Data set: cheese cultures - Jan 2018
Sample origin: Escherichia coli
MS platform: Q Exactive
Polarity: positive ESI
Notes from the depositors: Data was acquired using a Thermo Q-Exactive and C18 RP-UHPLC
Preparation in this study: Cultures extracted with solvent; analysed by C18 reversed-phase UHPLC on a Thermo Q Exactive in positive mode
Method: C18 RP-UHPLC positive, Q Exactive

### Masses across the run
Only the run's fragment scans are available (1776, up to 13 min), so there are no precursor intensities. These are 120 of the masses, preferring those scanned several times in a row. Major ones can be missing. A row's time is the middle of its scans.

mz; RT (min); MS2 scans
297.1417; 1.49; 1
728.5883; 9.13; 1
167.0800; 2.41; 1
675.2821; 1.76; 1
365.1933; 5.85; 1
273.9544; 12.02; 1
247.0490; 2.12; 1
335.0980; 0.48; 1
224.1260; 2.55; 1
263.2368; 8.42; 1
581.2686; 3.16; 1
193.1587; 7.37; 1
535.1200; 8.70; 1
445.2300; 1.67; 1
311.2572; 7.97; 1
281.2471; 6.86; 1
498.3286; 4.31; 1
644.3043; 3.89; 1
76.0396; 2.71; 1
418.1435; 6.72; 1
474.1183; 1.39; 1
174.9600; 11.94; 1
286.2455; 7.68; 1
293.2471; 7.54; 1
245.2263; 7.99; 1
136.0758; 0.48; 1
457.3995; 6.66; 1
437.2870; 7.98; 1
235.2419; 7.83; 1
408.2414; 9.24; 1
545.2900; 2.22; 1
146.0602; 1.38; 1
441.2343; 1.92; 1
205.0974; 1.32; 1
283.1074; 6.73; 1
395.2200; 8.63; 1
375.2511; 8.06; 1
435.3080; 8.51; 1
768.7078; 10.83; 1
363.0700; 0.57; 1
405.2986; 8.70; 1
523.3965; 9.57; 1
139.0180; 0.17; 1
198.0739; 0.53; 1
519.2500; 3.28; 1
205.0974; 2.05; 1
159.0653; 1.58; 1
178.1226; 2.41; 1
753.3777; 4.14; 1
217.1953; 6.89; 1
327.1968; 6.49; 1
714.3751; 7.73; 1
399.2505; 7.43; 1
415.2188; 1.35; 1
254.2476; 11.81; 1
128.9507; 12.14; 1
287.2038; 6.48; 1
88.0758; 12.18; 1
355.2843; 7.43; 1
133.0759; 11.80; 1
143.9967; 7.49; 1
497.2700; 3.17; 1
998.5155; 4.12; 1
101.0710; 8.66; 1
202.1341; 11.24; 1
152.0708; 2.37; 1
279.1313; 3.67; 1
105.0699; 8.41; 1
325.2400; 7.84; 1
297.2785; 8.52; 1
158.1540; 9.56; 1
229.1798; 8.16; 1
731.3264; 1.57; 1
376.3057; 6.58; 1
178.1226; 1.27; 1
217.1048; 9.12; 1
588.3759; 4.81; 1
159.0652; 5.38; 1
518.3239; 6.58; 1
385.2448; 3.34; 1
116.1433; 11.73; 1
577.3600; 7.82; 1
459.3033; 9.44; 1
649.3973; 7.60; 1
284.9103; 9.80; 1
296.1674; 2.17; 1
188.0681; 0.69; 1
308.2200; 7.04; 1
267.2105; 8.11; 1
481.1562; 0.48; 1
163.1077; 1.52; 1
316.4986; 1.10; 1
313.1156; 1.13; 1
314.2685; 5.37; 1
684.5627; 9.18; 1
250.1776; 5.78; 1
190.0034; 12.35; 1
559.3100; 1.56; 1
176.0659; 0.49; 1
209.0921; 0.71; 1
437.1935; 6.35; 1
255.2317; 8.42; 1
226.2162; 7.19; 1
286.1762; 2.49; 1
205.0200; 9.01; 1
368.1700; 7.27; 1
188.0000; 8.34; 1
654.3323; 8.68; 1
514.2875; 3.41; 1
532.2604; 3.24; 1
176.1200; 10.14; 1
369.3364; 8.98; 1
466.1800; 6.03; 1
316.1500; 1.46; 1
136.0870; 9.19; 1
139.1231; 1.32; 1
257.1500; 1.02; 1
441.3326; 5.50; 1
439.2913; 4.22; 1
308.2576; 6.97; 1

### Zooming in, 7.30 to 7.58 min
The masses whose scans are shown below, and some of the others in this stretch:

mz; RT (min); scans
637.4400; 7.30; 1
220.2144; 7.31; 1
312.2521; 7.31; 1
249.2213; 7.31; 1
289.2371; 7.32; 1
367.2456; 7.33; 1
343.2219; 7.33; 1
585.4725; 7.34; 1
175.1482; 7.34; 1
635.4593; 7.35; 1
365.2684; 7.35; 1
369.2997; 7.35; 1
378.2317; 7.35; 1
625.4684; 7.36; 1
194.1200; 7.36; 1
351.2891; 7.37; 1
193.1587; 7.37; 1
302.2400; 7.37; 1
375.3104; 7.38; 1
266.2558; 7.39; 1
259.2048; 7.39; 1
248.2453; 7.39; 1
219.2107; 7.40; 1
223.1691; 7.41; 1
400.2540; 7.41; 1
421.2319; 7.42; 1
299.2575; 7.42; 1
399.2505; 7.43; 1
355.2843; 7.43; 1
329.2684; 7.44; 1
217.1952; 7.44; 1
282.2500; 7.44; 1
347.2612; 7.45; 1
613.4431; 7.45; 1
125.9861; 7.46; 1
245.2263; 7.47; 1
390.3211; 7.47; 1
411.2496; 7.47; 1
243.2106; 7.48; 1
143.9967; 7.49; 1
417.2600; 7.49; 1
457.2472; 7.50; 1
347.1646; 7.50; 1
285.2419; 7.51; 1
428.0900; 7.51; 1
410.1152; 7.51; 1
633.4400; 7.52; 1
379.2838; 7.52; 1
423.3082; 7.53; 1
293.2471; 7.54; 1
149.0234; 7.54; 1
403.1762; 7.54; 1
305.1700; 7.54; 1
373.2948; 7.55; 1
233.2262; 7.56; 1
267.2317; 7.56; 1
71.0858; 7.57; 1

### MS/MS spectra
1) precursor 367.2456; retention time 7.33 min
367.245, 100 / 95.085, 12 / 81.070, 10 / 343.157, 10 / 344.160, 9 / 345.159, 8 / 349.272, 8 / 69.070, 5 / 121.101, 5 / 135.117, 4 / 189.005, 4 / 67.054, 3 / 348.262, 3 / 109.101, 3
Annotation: Ion formula probably C19H36NaO5+. Another ion of the same compound would help confirm this.

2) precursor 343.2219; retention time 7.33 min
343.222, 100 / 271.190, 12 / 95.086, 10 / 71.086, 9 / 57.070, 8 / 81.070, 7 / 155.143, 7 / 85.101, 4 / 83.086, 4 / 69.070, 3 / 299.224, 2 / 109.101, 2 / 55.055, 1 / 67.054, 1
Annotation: Low-mass fragments fit 155.143 C10H19O+, 109.101 C8H13+, 95.086 C7H11+, 85.101 C6H13+, 83.086 C6H11+, 81.070 C6H9+, 71.086 C5H11+, 69.070 C5H9+, 67.054 C5H7+, 57.070 C4H9+, 55.055 C4H7+. Ranked ion formulas (unconfirmed): C17H31N2O5+, score 0.29. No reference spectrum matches.

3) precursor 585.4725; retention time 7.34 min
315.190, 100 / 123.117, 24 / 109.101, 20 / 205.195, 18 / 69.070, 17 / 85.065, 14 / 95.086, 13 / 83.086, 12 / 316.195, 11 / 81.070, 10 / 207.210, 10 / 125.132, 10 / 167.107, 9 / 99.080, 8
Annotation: Low-mass fragments fit 125.132 C9H17+, 123.117 C9H15+, 109.101 C8H13+, 99.080 C6H11O+, 95.086 C7H11+, 85.065 C5H9O+, 83.086 C6H11+, 81.070 C6H9+, 69.070 C5H9+. No formula scored well. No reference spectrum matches.

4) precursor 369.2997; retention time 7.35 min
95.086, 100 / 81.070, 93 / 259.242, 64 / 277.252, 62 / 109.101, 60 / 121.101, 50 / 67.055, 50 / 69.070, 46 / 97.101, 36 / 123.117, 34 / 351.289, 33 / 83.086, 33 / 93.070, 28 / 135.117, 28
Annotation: Probably MG 19:2, C22H40O4, as [M+H]+.
Peaks: 67.055: C5H7+; 69.070: C5H9+; 81.070: C6H9+; 83.086: C6H11+; 93.070: C7H9+; 95.086: C7H11+; 97.101: C7H13+; 109.101: C8H13+; 121.101: C9H13+; 123.117: C9H15+; 135.117: C10H15+; 259.242: C19H31+; 277.252: C19H33O+ (C3H8O3 lost); 351.289: C22H39O3+ (H2O lost)

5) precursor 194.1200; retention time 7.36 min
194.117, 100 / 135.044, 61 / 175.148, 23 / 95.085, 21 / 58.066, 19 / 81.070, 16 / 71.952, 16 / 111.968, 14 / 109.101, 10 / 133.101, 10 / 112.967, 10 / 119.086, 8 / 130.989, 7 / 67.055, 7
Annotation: C11H16NO2+; most likely C11H15NO2 as [M+H]+. No structure assigned.
Peaks: 58.066: C3H8N+; 67.055: C5H7+; 81.070: C6H9+; 95.085: C7H11+ (C4H5NO2 lost); 109.101: C8H13+ (C3H3NO2 lost); 119.086: C9H11+ (C2H5NO2 lost); 133.101: C10H13+ (CH3NO2 lost); 135.044: C8H7O2+ (C3H9N lost); 194.117: C11H16NO2+ (precursor)

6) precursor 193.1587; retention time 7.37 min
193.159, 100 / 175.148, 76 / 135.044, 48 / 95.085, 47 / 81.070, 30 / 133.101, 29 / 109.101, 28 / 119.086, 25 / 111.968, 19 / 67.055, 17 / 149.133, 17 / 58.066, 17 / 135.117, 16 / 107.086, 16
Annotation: C13H21O+; most likely C13H20O as [M+H]+. No structure assigned.
Peaks: 67.055: C5H7+; 81.070: C6H9+; 95.085: C7H11+ (C6H10O lost); 107.086: C8H11+ (C5H10O lost); 109.101: C8H13+ (C5H8O lost); 119.086: C9H11+ (C4H10O lost); 133.101: C10H13+ (C3H8O lost); 135.117: C10H15+ (C3H6O lost); 149.133: C11H17+ (C2H4O lost); 175.148: C13H19+ (H2O lost); 193.159: C13H21O+ (precursor)

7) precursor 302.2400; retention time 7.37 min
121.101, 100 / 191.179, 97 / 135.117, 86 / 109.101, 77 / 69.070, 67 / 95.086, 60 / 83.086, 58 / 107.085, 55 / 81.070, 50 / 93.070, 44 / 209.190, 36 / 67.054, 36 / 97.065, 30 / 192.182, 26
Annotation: Ion formula probably C17H33O4+. What was isolated is the M+1 isotope of that ion.

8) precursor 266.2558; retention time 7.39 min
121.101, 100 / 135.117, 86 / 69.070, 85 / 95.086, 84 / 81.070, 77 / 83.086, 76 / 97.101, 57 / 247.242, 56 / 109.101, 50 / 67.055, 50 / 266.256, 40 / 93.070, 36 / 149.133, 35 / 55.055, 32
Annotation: Low-mass fragments fit 55.055 C4H7+. No formula scored well. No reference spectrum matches.

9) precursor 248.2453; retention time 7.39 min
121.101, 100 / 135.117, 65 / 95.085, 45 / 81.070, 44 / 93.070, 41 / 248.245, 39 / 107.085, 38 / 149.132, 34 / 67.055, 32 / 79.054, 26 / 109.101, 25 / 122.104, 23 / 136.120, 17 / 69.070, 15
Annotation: No formula scored well. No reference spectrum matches.

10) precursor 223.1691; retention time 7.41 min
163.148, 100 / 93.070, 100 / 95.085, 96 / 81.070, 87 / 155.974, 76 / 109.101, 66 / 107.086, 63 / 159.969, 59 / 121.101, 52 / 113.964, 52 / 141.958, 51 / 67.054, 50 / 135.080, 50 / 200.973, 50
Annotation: Ion formula probably C14H23O2+.
Peaks: 67.054: C5H7+; 81.070: C6H9+; 93.070: C7H9+; 95.085: C7H11+; 107.086: C8H11+; 109.101: C8H13+; 121.101: C9H13+; 135.080: C9H11O+ (C5H12O lost); 163.148: C12H19+ (C2H4O2 lost)

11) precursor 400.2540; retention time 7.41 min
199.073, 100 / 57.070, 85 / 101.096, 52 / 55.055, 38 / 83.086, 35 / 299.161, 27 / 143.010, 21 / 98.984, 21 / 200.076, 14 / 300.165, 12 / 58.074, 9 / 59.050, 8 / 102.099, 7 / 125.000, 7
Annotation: [M+H]+ of C18H39O7P, probably Tri(butoxyethyl)phosphate, CCCCOCCOP(=O)(OCCOCCCC)OCCOCCCC. Class: Organic phosphoric acids and derivatives. What was isolated is the M+1 isotope of that ion.

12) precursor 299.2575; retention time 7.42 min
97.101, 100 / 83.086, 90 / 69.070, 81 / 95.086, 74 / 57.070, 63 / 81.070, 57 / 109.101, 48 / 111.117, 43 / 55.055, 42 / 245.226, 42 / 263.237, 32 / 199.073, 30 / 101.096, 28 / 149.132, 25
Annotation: Ion formula C18H35O3+; adduct and structure open.
Peaks: 55.055: C4H7+; 57.070: C4H9+; 69.070: C5H9+; 81.070: C6H9+; 83.086: C6H11+; 95.086: C7H11+; 97.101: C7H13+; 101.096: C6H13O+; 109.101: C8H13+; 111.117: C8H15+; 149.132: C11H17+; 245.226: C18H29+ (3 H2O lost); 263.237: C18H31O+ (2 H2O lost)

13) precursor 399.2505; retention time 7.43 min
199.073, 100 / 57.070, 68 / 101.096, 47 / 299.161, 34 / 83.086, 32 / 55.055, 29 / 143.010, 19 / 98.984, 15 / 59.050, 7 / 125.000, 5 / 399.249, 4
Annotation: C18H39O7P, seen as [M+H]+; assigned to Tri(butoxyethyl)phosphate, CCCCOCCOP(=O)(OCCOCCCC)OCCOCCCC. Class: Organic phosphoric acids and derivatives.
Chance of each structure for C18H39O7P [M+H]+: Tri(butoxyethyl)phosphate, CCCCOCCOP(=O)(OCCOCCCC)OCCOCCCC 97%; something else 3%
Peaks: 55.055: C4H7+; 57.070: C4H9+; 59.050: C3H7O+; 83.086: C6H11+; 98.984: H4O4P+; 101.096: C6H13O+; 125.000: C2H6O4P+; 143.010: C2H8O5P+; 199.073: C6H16O5P+; 299.161: C12H28O6P+; 399.249: C18H40O7P+ (precursor)

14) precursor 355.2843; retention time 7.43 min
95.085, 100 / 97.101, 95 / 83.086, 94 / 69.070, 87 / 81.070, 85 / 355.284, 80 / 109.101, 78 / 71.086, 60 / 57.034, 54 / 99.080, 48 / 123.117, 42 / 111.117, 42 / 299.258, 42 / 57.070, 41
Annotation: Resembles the [M+H-H2O]+ spectrum of MG 16:1 (m/z 311.2581); the precursor differs by +C2H4O. Ion formula C21H39O4+. The formula is firmer than the structure.
Peaks: 57.034: C3H5O+; 57.070: C4H9+; 69.070: C5H9+; 71.086: C5H11+; 81.070: C6H9+; 83.086: C6H11+; 95.085: C7H11+; 97.101: C7H13+; 99.080: C6H11O+; 109.101: C8H13+; 111.117: C8H15+; 123.117: C9H15+; 355.284: C21H39O4+ (precursor)

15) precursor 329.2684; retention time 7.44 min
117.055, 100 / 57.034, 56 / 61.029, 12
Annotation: C19H37O4+; most likely C19H36O4 as [M+H]+. No structure assigned.
Peaks: 57.034: C3H5O+; 61.029: C2H5O2+; 117.055: C5H9O3+

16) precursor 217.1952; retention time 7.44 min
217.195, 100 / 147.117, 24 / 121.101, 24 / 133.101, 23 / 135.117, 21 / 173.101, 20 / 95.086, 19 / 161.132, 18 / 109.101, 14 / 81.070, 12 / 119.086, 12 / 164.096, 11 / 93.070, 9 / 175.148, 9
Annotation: Ion formula C16H25+; adduct and structure open.
Peaks: 81.070: C6H9+; 93.070: C7H9+; 95.086: C7H11+; 109.101: C8H13+; 119.086: C9H11+ (C7H14 lost); 121.101: C9H13+ (C7H12 lost); 133.101: C10H13+ (C6H12 lost); 135.117: C10H15+ (C6H10 lost); 147.117: C11H15+ (C5H10 lost); 161.132: C12H17+ (C4H8 lost); 175.148: C13H19+ (C3H6 lost); 217.195: C16H25+ (precursor)

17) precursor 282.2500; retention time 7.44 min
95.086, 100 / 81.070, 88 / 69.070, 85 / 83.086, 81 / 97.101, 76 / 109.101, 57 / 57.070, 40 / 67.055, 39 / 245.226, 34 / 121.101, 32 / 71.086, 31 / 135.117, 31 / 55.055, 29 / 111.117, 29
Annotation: Low-mass fragments fit 81.070 C6H9+, 71.086 C5H11+, 69.070 C5H9+, 67.055 C5H7+, 57.070 C4H9+, 55.055 C4H7+. No formula scored well. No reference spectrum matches.

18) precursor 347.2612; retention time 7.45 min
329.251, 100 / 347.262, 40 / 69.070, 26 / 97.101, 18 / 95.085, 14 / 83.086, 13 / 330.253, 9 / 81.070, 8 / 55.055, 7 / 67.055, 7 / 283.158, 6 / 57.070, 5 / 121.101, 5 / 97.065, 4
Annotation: Precursor loses H2O to 329.251. Ranked ion formulas (unconfirmed): C19H39O3S+, score 0.58. The first would be C19H38O3S as [M+H]+. Under C19H39O3S+: fragments: 329.251 C19H37O2S+, 121.101 C9H13+, 97.101 C7H13+, 97.065 C6H9O+, 95.085 C7H11+, 83.086 C6H11+, 81.070 C6H9+, 69.070 C5H9+, 67.055 C5H7+, 57.070 C4H9+, 55.055 C4H7+. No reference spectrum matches.

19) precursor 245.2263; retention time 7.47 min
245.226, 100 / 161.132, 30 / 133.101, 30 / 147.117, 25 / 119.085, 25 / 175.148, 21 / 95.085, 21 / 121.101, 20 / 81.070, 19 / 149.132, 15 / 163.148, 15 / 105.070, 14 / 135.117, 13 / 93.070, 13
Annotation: Formula only (level 4): ion C18H29+; adduct uncertain.
Peaks: 81.070: C6H9+; 93.070: C7H9+; 95.085: C7H11+; 105.070: C8H9+; 119.085: C9H11+; 121.101: C9H13+; 133.101: C10H13+; 135.117: C10H15+; 147.117: C11H15+ (C7H14 lost); 149.132: C11H17+ (C7H12 lost); 161.132: C12H17+ (C6H12 lost); 163.148: C12H19+ (C6H10 lost); 175.148: C13H19+ (C5H10 lost); 245.226: C18H29+ (precursor)

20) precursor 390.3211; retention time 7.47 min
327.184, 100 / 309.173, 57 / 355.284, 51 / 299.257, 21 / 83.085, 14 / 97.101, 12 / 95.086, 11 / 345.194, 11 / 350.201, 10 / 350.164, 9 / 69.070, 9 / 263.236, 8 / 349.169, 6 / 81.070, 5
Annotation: C21H44NO5+; most likely C21H40O5 as [M+NH4]+. No structure assigned. Some main peaks are unassigned, so the spectrum may be mixed.

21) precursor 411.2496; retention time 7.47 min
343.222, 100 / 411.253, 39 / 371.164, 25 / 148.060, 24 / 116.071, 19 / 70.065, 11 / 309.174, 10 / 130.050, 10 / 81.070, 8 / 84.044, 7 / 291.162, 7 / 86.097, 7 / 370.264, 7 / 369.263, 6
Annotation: Comes out with scan 20, and the two masses fit one molecule, C21H40O5, as [M+NH4]+ there and [M+K]+ here. Going by this scan only: Low-mass fragments fit 130.050 C5H8NO3+, 116.071 C5H10NO2+, 86.097 C5H12N+, 84.044 C4H6NO+, 81.070 C6H9+, 70.065 C4H8N+. No formula scored well. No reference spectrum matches.

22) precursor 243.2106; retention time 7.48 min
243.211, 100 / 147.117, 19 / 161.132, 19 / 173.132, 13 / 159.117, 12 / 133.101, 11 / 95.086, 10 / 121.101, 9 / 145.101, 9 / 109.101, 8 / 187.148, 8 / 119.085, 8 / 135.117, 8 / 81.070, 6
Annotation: Ion formula C18H27+; adduct and structure open.
Peaks: 81.070: C6H9+; 95.086: C7H11+; 109.101: C8H13+; 119.085: C9H11+; 121.101: C9H13+; 133.101: C10H13+; 135.117: C10H15+; 145.101: C11H13+ (C7H14 lost); 147.117: C11H15+ (C7H12 lost); 159.117: C12H15+ (C6H12 lost); 161.132: C12H17+ (C6H10 lost); 173.132: C13H17+ (C5H10 lost); 187.148: C14H19+ (C4H8 lost); 243.211: C18H27+ (precursor)

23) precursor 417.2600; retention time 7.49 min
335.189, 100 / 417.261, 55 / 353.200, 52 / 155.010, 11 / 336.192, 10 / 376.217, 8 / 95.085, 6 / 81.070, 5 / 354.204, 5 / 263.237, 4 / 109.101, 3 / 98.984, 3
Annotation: Appears at about the same time as scan 20, and the two masses fit one molecule, C21H40O5, as [M+NH4]+ there and [M+2Na-H]+ here. From this scan alone: Low-mass fragments fit 95.085 C7H11+, 81.070 C6H9+. No formula scored well. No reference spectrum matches.

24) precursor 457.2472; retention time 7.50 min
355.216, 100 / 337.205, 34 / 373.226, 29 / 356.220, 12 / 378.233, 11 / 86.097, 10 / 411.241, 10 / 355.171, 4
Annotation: Low-mass fragments fit 86.097 C5H12N+. Ranked ion formulas (unconfirmed): C21H37N4O5S+, score 0.11. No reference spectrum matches.

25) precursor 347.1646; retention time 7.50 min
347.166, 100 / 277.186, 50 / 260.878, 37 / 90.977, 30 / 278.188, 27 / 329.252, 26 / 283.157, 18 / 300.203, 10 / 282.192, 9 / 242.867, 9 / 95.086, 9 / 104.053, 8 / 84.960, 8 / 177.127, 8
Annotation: Ion formula C18H28NaO3S+; adduct and structure open. Another ion of the same compound would help confirm this.

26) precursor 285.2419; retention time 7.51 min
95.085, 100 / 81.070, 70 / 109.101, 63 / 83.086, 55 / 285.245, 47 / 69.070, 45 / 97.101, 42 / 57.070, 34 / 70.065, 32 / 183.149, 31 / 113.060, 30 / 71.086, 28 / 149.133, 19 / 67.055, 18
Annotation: Low-mass fragments fit 113.060 C6H9O2+, 109.101 C8H13+, 97.101 C7H13+, 95.085 C7H11+, 83.086 C6H11+, 81.070 C6H9+, 71.086 C5H11+, 70.065 C4H8N+, 69.070 C5H9+, 67.055 C5H7+, 57.070 C4H9+. Commonly read as 70.065 (proline immonium), though other structures fit. No formula scored well. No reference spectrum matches.

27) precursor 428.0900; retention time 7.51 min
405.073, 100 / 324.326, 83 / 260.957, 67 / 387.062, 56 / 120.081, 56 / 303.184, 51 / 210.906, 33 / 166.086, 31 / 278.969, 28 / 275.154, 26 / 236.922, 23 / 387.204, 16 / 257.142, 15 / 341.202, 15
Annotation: Low-mass fragments fit 120.081 C8H10N+. Commonly read as 120.081 (phenylalanine immonium), though other structures fit. No formula scored well. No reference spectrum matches.

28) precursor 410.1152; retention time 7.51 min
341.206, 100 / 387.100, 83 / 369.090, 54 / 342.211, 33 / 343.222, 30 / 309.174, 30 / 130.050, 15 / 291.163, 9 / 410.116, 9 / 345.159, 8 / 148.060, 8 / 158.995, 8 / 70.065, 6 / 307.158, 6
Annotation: Low-mass fragments fit 130.050 C5H8NO3+, 70.065 C4H8N+. No formula scored well. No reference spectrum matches.

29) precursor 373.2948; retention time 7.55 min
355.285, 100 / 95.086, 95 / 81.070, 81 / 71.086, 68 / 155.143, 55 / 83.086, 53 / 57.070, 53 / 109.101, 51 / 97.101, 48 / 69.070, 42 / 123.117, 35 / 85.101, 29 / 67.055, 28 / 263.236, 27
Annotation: Appears at about the same time as scan 20, and the two masses fit one molecule, C21H40O5, as [M+NH4]+ there and [M+H]+ here. [M+H]+ of MG 18:1;O, C21H40O5.
Peaks: 57.070: C4H9+; 67.055: C5H7+; 69.070: C5H9+; 71.086: C5H11+; 81.070: C6H9+; 83.086: C6H11+; 85.101: C6H13+; 95.086: C7H11+; 97.101: C7H13+; 109.101: C8H13+; 123.117: C9H15+; 155.143: C10H19O+; 263.236: C18H31O+; 355.285: C21H39O4+ (H2O lost)

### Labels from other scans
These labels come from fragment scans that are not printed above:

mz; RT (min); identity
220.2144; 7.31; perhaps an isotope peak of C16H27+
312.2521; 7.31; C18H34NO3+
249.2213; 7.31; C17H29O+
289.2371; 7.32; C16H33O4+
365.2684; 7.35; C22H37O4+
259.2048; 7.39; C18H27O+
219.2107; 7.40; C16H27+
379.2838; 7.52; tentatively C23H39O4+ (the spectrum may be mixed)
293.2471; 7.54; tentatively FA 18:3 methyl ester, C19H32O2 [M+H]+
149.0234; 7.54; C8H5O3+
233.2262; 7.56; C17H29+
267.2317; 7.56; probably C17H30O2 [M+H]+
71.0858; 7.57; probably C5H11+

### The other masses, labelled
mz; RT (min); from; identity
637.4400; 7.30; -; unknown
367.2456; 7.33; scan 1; tentatively C19H36NaO5+
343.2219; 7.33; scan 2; unknown
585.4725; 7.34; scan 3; unknown
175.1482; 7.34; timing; probably [M+H-H2O]+ of the molecule that gives 193.1587 (C13H20O)
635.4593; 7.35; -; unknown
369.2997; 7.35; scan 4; likely MG 19:2, C22H40O4 [M+H]+
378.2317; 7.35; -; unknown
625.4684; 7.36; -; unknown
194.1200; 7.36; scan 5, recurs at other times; probably C11H15NO2 [M+H]+ (perhaps background, or a peak's tail)
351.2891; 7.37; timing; probably [M+H-H2O]+ of the molecule that gives 369.2997 (likely MG 19:2)
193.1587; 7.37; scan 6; probably C13H20O [M+H]+
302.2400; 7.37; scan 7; perhaps an isotope peak of C17H33O4+
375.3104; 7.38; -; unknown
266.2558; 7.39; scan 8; unknown
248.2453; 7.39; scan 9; unknown
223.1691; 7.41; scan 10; tentatively C14H23O2+
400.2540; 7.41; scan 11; perhaps an isotope peak of C18H40O7P+
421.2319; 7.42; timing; probably [M+Na]+ of the molecule that gives 399.2505 (Tri(butoxyethyl)phosphate), usually a lab contaminant
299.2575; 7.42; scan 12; C18H35O3+
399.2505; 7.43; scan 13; Tri(butoxyethyl)phosphate, C18H39O7P [M+H]+, usually a lab contaminant
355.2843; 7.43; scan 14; C21H39O4+
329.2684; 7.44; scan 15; probably C19H36O4 [M+H]+
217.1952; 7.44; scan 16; C16H25+
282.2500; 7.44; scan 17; unknown
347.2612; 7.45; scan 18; unknown
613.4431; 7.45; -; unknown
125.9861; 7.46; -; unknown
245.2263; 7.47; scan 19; C18H29+
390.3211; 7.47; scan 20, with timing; probably [M+NH4]+ of the molecule that gives 373.2948 (MG 18:1;O)
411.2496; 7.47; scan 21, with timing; probably [M+K]+ of the molecule that gives 373.2948 (MG 18:1;O)
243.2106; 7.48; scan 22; C18H27+
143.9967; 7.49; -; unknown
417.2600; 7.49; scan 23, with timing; probably [M+2Na-H]+ of the molecule that gives 373.2948 (MG 18:1;O)
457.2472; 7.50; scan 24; unknown
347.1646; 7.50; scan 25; probably C18H28NaO3S+
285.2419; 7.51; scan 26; unknown
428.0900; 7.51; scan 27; unknown
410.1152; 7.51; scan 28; unknown
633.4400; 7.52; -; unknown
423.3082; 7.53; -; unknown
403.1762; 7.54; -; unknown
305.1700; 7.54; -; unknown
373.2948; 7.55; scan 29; MG 18:1;O, C21H40O5 [M+H]+

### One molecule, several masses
- At 7.35 min, 2 masses probably come from one molecule, likely MG 19:2 (C22H40O4): 369.2997 [M+H]+ and 351.2891 [M+H-H2O]+.
- At 7.37 min, 2 masses probably come from one molecule, C13H20O: 193.1587 [M+H]+ and 175.1482 [M+H-H2O]+.
- At 7.43 min, 2 masses probably come from one molecule, Tri(butoxyethyl)phosphate (C18H39O7P), usually a lab contaminant: 399.2505 [M+H]+ and 421.2319 [M+Na]+.
- At 7.55 min, 4 masses probably come from one molecule, MG 18:1;O (C21H40O5): 373.2948 [M+H]+, 390.3211 [M+NH4]+, 411.2496 [M+K]+ and 417.2600 [M+2Na-H]+.